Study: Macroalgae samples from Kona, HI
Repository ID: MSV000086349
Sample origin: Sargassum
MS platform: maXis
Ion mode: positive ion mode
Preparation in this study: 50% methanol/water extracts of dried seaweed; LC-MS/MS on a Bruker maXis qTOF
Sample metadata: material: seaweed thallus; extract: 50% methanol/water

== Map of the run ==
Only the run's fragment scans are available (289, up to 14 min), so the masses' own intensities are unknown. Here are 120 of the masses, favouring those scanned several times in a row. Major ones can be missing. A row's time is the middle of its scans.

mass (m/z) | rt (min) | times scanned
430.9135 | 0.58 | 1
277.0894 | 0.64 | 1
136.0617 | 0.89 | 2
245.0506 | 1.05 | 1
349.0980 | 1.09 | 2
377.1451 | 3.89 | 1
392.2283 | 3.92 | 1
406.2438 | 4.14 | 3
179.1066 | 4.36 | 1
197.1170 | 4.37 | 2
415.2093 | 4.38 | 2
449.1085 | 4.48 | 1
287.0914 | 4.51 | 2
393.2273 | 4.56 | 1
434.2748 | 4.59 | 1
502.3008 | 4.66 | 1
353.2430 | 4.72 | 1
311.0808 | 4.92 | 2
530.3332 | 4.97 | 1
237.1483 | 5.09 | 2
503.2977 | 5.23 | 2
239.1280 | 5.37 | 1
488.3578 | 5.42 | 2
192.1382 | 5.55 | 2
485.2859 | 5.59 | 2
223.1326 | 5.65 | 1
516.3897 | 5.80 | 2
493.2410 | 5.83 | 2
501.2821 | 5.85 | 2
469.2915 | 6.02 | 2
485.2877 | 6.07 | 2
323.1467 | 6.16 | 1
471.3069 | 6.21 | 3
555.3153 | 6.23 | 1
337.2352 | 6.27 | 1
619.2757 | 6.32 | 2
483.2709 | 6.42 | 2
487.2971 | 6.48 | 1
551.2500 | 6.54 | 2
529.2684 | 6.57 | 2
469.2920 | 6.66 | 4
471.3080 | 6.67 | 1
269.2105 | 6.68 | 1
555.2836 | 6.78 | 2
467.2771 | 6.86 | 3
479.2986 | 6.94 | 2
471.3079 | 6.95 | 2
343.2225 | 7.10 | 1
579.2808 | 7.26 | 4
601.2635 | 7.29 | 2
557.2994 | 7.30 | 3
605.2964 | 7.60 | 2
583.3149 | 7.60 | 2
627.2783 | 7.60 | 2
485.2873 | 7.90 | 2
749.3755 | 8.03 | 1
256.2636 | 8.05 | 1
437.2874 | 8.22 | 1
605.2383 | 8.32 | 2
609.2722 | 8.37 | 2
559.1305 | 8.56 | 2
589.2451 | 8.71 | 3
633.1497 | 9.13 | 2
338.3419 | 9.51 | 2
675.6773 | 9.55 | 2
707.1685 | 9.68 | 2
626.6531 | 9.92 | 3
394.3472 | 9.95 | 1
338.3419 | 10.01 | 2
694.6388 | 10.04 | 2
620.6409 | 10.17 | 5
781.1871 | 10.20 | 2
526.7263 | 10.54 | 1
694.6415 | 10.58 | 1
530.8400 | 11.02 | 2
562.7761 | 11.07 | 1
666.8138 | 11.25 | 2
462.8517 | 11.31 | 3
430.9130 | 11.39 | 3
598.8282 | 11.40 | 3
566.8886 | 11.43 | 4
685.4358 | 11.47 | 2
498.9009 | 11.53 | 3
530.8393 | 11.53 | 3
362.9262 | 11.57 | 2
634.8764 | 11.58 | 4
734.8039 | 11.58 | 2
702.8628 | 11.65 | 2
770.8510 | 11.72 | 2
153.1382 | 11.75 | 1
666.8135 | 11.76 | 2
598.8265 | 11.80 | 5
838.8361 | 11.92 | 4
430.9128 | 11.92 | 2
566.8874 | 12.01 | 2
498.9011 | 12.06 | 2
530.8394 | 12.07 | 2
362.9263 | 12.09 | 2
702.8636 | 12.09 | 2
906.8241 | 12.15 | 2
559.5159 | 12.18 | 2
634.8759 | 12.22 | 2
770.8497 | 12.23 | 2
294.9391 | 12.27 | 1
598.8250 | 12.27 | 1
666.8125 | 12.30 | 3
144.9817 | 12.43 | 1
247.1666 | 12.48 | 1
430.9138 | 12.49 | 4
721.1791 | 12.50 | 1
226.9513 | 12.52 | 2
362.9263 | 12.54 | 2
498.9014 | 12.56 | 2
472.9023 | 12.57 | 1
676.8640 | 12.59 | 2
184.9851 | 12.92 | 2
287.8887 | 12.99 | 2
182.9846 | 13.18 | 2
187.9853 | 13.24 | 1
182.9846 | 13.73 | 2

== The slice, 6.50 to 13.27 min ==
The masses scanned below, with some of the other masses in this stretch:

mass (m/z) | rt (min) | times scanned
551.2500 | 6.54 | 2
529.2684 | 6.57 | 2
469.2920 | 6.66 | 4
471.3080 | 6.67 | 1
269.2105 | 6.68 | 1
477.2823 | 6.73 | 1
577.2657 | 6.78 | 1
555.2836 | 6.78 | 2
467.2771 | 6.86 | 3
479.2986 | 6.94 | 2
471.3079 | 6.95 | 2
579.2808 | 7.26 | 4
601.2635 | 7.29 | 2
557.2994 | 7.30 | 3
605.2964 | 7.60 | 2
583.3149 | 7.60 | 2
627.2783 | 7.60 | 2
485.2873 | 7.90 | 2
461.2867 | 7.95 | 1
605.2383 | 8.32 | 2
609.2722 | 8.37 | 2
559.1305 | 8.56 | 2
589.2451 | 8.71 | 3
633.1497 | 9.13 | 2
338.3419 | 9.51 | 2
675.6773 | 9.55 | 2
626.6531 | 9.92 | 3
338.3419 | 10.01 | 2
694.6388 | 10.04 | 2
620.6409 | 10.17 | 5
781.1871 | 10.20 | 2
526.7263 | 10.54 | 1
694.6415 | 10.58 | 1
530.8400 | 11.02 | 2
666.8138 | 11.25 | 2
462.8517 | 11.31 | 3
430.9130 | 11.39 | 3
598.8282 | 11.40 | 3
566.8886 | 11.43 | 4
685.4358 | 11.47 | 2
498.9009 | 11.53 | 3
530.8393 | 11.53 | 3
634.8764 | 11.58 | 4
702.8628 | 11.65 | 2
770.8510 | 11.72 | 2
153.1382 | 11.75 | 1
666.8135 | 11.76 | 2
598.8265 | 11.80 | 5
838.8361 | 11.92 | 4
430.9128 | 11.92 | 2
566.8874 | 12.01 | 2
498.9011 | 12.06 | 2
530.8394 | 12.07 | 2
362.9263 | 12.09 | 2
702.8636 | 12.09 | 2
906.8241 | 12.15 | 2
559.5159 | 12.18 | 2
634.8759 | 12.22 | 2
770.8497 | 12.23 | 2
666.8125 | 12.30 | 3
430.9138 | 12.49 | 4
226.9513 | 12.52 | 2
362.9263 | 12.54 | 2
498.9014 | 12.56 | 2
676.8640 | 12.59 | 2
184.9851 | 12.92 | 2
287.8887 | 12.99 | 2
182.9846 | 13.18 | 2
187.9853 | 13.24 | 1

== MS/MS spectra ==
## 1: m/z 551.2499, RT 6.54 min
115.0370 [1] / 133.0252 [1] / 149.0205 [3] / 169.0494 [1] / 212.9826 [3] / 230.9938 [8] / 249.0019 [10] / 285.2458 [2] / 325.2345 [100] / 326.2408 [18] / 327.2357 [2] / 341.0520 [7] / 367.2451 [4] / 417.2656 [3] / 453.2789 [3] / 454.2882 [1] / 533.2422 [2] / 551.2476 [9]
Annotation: Probably SQMG 14:0, C23H44O11S, as [M+Na]+.
Annotated peaks: 230.9938 C6H8NaO6S+; 325.2345 C17H34NaO4+; 551.2476 C23H44NaO11S+ precursor

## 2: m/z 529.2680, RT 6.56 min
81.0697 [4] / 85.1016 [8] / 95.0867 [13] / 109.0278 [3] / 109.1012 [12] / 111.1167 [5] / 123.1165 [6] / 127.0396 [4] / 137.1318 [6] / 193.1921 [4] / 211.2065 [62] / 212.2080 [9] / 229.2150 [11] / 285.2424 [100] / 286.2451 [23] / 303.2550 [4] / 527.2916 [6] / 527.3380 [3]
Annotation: Elutes with scan 1, and together they fit one molecule, C23H44O11S, as [M+Na]+ there and [M+H]+ here. Probably SQMG 14:0, C23H44O11S, as [M+H]+.
Annotated peaks: 81.0697 C6H9+; 85.1016 C6H13+; 109.1012 C8H13+; 111.1167 C8H15+; 123.1165 C9H15+; 137.1318 C10H17+; 211.2065 C14H27O+; 285.2424 C17H33O3+

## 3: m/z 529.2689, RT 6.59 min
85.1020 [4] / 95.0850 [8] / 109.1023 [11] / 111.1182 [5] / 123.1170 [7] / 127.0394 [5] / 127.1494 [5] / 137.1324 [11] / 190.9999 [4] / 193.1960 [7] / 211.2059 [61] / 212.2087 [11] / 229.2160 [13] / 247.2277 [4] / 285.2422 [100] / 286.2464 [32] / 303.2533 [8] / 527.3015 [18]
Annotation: Elutes with scan 1, and the two masses fit one molecule, C23H44O11S, as [M+Na]+ there and [M+H]+ here. Tentatively the lipid SQMG 14:0 (C23H44O11S, [M+H]+).
Annotated peaks: 85.1020 C6H13+; 95.0850 C7H11+; 123.1170 C9H15+; 127.0394 C6H7O3+; 137.1324 C10H17+; 190.9999 C6H7O5S+; 193.1960 C14H25+; 211.2059 C14H27O+; 229.2160 C14H29O2+; 285.2422 C17H33O3+; 303.2533 C17H35O4+

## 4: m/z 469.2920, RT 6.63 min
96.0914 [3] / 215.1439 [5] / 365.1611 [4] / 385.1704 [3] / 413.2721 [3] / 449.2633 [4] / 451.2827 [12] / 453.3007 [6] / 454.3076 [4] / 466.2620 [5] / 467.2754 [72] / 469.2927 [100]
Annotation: Mass differences fit H2O to 451.2827. Candidate ion formulas, none certain: C22H46O8P+, score 0.75; C27H42NaO5+, score 0.15. If right, neutral C22H45O8P, [M+H]+. Under C22H46O8P+: assigned ions: 451.2827 C22H44O7P+, 215.1439 C15H19O+.

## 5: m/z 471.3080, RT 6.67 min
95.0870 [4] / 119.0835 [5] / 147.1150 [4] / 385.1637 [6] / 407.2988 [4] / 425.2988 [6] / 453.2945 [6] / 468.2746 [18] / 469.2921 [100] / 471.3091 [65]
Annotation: Tentative composition C27H44NaO5+.

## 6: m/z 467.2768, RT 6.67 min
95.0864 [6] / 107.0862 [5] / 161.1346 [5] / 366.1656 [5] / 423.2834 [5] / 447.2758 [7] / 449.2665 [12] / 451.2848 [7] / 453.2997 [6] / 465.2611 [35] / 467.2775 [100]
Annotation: Tentative composition C27H40NaO5+.

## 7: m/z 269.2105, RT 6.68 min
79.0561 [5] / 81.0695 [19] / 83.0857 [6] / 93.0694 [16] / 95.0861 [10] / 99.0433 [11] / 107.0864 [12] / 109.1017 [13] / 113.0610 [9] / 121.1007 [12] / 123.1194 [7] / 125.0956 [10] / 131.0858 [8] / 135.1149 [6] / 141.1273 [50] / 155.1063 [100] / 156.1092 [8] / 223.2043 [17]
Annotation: Tentative composition C16H29O3+.
Annotated peaks: 81.0695 C6H9+; 83.0857 C6H11+; 93.0694 C7H9+; 95.0861 C7H11+; 99.0433 C5H7O2+; 107.0864 C8H11+; 109.1017 C8H13+; 121.1007 C9H13+; 125.0956 C8H13O+; 131.0858 C10H11+; 141.1273 C9H17O+; 155.1063 C9H15O2+

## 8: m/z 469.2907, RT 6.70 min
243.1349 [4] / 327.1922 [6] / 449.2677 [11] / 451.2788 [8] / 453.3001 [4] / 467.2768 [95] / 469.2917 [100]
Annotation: Tentative composition C27H42NaO5+.

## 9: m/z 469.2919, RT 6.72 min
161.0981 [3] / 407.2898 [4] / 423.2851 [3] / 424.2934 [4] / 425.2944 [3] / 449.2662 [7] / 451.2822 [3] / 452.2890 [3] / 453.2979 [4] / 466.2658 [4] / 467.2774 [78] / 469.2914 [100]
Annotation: Tentative composition C27H42NaO5+.

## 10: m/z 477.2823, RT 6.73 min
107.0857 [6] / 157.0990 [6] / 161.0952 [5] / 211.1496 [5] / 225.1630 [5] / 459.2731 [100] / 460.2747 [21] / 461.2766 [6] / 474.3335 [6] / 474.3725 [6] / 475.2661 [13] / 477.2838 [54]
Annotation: Tentative composition C25H42NaO7+.
Annotated peaks: 107.0857 C8H11+; 161.0952 C11H13O+; 225.1630 C17H21+; 459.2731 C25H40NaO6+ (H2O lost); 477.2838 C25H42NaO7+ precursor

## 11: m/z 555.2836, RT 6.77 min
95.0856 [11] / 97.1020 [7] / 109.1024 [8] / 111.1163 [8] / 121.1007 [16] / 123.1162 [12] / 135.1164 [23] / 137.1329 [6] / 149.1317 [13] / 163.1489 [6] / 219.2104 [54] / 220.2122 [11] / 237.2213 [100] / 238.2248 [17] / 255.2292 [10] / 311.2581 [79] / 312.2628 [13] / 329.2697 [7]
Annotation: C25H47O11S+; most likely C25H46O11S as [M+H]+. No structure assigned. Class: Glycerolipids.
Annotated peaks: 95.0856 C7H11+; 97.1020 C7H13+; 111.1163 C8H15+; 121.1007 C9H13+; 123.1162 C9H15+; 135.1164 C10H15+; 137.1329 C10H17+; 149.1317 C11H17+; 163.1489 C12H19+; 219.2104 C16H27+; 237.2213 C16H29O+; 311.2581 C19H35O3+; 329.2697 C19H37O4+

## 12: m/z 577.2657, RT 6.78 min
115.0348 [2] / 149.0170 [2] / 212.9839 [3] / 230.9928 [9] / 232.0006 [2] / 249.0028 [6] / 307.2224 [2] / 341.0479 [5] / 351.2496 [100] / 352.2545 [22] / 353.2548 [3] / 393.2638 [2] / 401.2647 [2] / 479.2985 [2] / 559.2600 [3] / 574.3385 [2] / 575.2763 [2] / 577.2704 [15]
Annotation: Elutes with scan 11, and the two masses fit one molecule, C25H46O11S, as [M+H]+ there and [M+Na]+ here. Tentatively the lipid SQMG 16:1 (C25H46O11S, [M+Na]+).
Annotated peaks: 351.2496 C19H36NaO4+; 577.2704 C25H46NaO11S+ precursor

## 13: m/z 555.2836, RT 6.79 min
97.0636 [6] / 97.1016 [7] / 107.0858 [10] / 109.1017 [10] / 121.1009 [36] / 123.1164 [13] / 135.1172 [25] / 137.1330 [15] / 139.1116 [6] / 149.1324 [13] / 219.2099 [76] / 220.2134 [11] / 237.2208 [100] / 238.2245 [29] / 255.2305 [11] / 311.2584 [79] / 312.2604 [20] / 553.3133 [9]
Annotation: Comes out with scan 12, and together they fit one molecule, C25H46O11S, as [M+Na]+ there and [M+H]+ here. Tentatively the lipid SQMG 16:1 (C25H46O11S, [M+H]+).
Annotated peaks: 97.1016 C7H13+; 107.0858 C8H11+; 109.1017 C8H13+; 121.1009 C9H13+; 123.1164 C9H15+; 135.1172 C10H15+; 137.1330 C10H17+; 139.1116 C9H15O+; 149.1324 C11H17+; 219.2099 C16H27+; 237.2208 C16H29O+; 311.2584 C19H35O3+

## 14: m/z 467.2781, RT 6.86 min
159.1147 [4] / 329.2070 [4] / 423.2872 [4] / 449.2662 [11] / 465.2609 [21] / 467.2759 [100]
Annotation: Tentative composition C27H40NaO5+. This scan alone may not settle the call.

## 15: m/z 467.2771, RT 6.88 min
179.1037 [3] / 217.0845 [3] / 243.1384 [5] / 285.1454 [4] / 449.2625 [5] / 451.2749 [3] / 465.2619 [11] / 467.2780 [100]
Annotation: Tentative composition C27H40NaO5+.

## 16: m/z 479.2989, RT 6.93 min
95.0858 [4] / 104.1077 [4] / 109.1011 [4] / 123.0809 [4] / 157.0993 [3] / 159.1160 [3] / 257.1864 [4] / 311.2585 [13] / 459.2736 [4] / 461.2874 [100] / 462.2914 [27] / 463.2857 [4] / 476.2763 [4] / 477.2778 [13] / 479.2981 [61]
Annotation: Mass differences fit H2O to 461.2874. Candidate ion formulas, none certain: C25H44NaO7+, score 0.46; C26H40N4NaO3+, score 0.11.

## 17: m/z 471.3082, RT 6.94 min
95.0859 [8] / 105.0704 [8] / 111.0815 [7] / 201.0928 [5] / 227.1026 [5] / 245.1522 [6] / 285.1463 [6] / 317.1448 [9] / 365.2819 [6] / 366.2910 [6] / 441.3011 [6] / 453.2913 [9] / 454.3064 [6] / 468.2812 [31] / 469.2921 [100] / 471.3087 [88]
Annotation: Tentative composition C27H44NaO5+.

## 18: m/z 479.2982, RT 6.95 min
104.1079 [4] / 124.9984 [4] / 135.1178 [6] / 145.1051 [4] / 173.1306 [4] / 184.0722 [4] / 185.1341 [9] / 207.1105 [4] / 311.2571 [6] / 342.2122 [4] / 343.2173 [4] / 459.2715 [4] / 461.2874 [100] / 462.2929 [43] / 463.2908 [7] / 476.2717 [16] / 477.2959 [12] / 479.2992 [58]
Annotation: Mass differences fit H2O to 461.2874. Candidate ion formulas, none certain: C22H43N2O9+, score 0.12.

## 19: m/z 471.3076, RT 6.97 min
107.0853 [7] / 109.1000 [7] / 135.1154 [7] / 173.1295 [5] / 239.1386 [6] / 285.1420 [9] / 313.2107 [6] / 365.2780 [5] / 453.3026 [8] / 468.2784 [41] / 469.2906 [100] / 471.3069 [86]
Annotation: Tentative composition C27H44NaO5+. This scan alone may not settle the call.

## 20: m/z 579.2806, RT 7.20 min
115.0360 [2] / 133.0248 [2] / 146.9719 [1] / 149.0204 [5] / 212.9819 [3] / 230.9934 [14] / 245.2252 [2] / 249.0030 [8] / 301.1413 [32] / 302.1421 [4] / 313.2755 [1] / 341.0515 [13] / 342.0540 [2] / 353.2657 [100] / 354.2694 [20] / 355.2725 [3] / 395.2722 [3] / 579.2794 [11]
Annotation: Probably SQMG 16:0, C25H48O11S, as [M+Na]+.
Annotated peaks: 341.0515 C9H18NaO10S+; 353.2657 C19H38NaO4+; 579.2794 C25H48NaO11S+ precursor

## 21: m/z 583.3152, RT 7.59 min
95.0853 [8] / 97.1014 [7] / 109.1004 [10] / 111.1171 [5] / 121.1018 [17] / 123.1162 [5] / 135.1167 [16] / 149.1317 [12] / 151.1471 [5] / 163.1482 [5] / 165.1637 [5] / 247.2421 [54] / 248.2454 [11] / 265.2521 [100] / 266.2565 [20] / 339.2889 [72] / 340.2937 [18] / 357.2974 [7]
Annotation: C27H51O11S+; most likely C27H50O11S as [M+H]+. No structure assigned.
Annotated peaks: 95.0853 C7H11+; 97.1014 C7H13+; 109.1004 C8H13+; 111.1171 C8H15+; 121.1018 C9H13+; 123.1162 C9H15+; 135.1167 C10H15+; 149.1317 C11H17+; 151.1471 C11H19+; 163.1482 C12H19+; 165.1637 C12H21+; 247.2421 C18H31+; 265.2521 C18H33O+; 339.2889 C21H39O3+

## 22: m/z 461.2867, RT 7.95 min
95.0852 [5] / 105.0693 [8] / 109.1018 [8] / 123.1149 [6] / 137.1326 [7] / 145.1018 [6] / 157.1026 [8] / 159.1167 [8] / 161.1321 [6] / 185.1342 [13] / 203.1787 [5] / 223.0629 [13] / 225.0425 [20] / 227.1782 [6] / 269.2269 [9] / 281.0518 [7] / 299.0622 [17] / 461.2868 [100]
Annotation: Small ions: 161.1321 C12H17+, 159.1167 C12H15+, 145.1018 C11H13+, 137.1326 C10H17+, 109.1018 C8H13+, 105.0693 C8H9+, 95.0852 C7H11+.

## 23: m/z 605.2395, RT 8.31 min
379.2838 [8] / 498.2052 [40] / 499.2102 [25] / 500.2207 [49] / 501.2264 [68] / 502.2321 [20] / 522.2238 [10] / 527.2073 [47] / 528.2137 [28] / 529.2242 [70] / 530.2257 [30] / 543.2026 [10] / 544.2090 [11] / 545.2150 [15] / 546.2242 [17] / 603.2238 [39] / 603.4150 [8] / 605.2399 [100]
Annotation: C35H33N4O6+; most likely C35H32N4O6 as [M+H]+. No structure assigned. This scan alone may not settle the call.
Annotated peaks: 498.2052 C34H28NO3+; 499.2102 C31H31O6+; 500.2207 C34H30NO3+; 522.2238 C31H30N4O4+•; 527.2073 C33H27N4O3+ (C2H6O3 lost); 528.2137 C30H30N3O6+ (C5H3N lost); 529.2242 C33H29N4O3+ (C2H4O3 lost); 543.2026 C33H27N4O4+ (C2H6O2 lost); 544.2090 C33H28N4O4+•; 546.2242 C33H30N4O4+•; 605.2399 C35H33N4O6+ precursor

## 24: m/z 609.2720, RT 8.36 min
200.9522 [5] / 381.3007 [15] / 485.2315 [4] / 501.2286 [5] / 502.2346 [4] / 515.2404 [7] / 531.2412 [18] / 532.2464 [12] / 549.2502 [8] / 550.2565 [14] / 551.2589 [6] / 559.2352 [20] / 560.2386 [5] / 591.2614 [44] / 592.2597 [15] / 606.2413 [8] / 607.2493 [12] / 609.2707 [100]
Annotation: Tentative composition C35H37N4O6+. Class: Tetrapyrroles and derivatives.
Annotated peaks: 502.2346 C29H32N3O5+; 549.2502 C33H33N4O4+ (C2H4O2 lost); 559.2352 C34H31N4O4+; 591.2614 C35H35N4O5+ (H2O lost); 609.2707 C35H37N4O6+ precursor

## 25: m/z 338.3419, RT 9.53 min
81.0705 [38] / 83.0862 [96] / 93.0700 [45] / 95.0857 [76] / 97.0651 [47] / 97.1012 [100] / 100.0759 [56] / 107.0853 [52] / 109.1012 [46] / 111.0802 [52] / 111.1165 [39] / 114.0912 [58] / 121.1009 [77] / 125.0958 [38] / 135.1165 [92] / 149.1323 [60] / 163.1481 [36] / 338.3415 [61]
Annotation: The ion is C22H44NO+. Class: Fatty Acyls.
Annotated peaks: 81.0705 C6H9+; 83.0862 C6H11+; 93.0700 C7H9+; 95.0857 C7H11+; 97.0651 C6H9O+; 97.1012 C7H13+; 100.0759 C5H10NO+; 107.0853 C8H11+; 109.1012 C8H13+; 111.0802 C7H11O+; 111.1165 C8H15+; 114.0912 C6H12NO+; 121.1009 C9H13+; 125.0958 C8H13O+; 135.1165 C10H15+; 149.1323 C11H17+; 163.1481 C12H19+; 338.3415 C22H44NO+ precursor

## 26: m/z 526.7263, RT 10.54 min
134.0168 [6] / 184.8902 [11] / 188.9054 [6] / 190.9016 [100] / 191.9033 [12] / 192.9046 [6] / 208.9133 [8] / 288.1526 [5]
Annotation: Likely inorganic or metal-containing ion.

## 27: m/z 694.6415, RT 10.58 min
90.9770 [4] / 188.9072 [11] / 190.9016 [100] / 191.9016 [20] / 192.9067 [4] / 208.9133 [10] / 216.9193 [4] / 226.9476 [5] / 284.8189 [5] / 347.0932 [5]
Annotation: Likely inorganic or metal-containing ion.

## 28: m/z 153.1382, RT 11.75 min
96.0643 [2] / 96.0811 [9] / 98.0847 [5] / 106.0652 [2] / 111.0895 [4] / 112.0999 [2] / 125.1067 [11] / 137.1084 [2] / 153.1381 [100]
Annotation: Mass differences fit C2H4 to 125.1067. Small ions: 125.1067 C7H13N2+, 96.0811 C6H10N+.

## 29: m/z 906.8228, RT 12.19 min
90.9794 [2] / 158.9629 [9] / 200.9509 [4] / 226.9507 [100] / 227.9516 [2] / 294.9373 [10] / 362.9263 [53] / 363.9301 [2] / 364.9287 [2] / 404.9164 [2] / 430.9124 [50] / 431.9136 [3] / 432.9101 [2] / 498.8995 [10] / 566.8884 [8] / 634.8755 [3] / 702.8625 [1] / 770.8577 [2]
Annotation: Likely salt cluster ion.

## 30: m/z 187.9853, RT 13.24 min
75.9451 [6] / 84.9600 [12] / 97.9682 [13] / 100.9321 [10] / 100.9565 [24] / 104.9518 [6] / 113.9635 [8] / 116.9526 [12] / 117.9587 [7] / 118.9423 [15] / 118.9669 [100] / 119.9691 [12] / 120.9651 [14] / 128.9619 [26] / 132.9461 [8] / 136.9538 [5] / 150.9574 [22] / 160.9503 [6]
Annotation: Likely inorganic or metal-containing ion.

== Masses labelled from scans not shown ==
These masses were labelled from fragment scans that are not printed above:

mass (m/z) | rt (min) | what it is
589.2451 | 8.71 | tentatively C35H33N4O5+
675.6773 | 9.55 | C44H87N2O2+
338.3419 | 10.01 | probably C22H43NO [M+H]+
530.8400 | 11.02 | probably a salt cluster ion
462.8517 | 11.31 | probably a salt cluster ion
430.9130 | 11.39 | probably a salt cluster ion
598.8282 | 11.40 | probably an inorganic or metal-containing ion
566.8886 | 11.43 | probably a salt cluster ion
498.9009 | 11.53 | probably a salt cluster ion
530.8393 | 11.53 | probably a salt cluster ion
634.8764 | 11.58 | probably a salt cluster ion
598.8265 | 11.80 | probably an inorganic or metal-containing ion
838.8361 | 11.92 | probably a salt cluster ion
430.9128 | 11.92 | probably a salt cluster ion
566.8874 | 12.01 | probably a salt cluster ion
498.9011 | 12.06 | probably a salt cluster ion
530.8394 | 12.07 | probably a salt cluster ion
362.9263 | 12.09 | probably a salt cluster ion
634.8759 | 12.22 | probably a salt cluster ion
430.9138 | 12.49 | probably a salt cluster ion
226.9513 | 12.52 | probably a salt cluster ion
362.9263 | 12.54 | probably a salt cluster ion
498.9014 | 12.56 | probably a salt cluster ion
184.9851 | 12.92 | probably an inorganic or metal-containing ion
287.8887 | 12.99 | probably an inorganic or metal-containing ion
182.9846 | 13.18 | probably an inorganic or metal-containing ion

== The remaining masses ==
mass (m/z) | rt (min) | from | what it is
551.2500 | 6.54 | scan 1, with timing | probably [M+Na]+ of the molecule that gives 529.2684 (likely SQMG 14:0)
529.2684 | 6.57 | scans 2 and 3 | likely SQMG 14:0, C23H44O11S [M+H]+
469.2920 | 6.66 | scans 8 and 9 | tentatively C27H42NaO5+
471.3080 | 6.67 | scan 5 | tentatively C27H44NaO5+
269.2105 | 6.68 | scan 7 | tentatively C16H29O3+
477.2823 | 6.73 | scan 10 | tentatively C25H42NaO7+
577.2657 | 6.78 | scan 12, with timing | probably [M+Na]+ of the molecule that gives 555.2836 (tentatively SQMG 16:1)
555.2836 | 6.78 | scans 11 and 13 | tentatively SQMG 16:1, C25H46O11S [M+H]+
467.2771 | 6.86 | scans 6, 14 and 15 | tentatively C27H40NaO5+
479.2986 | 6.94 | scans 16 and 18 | unlabelled
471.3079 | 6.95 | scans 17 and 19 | tentatively C27H44NaO5+
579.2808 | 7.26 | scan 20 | likely SQMG 16:0, C25H48O11S [M+Na]+
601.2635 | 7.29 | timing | probably [M+2Na-H]+ of the molecule that gives 579.2808 (likely SQMG 16:0)
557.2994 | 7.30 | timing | probably [M+H]+ of the molecule that gives 579.2808 (likely SQMG 16:0)
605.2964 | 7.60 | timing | probably [M+Na]+ of the molecule that gives 583.3149 (C27H50O11S)
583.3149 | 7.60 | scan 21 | probably C27H50O11S [M+H]+
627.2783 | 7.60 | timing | probably [M+2Na-H]+ of the molecule that gives 583.3149 (C27H50O11S)
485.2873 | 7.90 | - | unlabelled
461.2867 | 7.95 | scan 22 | unlabelled
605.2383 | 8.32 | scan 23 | probably C35H32N4O6 [M+H]+
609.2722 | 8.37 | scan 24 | tentatively C35H37N4O6+
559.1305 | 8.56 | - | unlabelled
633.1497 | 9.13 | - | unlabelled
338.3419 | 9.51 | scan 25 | C22H44NO+
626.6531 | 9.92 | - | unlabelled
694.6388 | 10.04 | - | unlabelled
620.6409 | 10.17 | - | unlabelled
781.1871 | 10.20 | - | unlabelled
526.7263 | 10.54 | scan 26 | probably an inorganic or metal-containing ion
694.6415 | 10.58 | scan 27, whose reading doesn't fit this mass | unlabelled
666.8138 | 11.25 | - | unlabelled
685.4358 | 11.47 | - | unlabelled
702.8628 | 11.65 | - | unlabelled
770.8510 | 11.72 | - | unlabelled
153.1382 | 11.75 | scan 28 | unlabelled
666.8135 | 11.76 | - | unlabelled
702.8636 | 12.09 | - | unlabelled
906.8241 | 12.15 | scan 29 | probably a salt cluster ion
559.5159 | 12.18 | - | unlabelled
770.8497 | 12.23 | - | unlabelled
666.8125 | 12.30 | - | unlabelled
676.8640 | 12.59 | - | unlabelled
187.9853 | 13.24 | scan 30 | probably an inorganic or metal-containing ion

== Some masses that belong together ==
- At 6.57 min, 2 masses probably come from one molecule, likely SQMG 14:0 (C23H44O11S): 529.2684 [M+H]+ and 551.2500 [M+Na]+.
- At 6.78 min, 2 masses probably come from one molecule, tentatively SQMG 16:1 (C25H46O11S): 555.2836 [M+H]+ and 577.2657 [M+Na]+.
- At 7.26 min, 3 masses probably come from one molecule, likely SQMG 16:0 (C25H48O11S): 579.2808 [M+Na]+, 557.2994 [M+H]+ and 601.2635 [M+2Na-H]+.
- At 7.60 min, 3 masses probably come from one molecule, C27H50O11S: 583.3149 [M+H]+, 605.2964 [M+Na]+ and 627.2783 [M+2Na-H]+.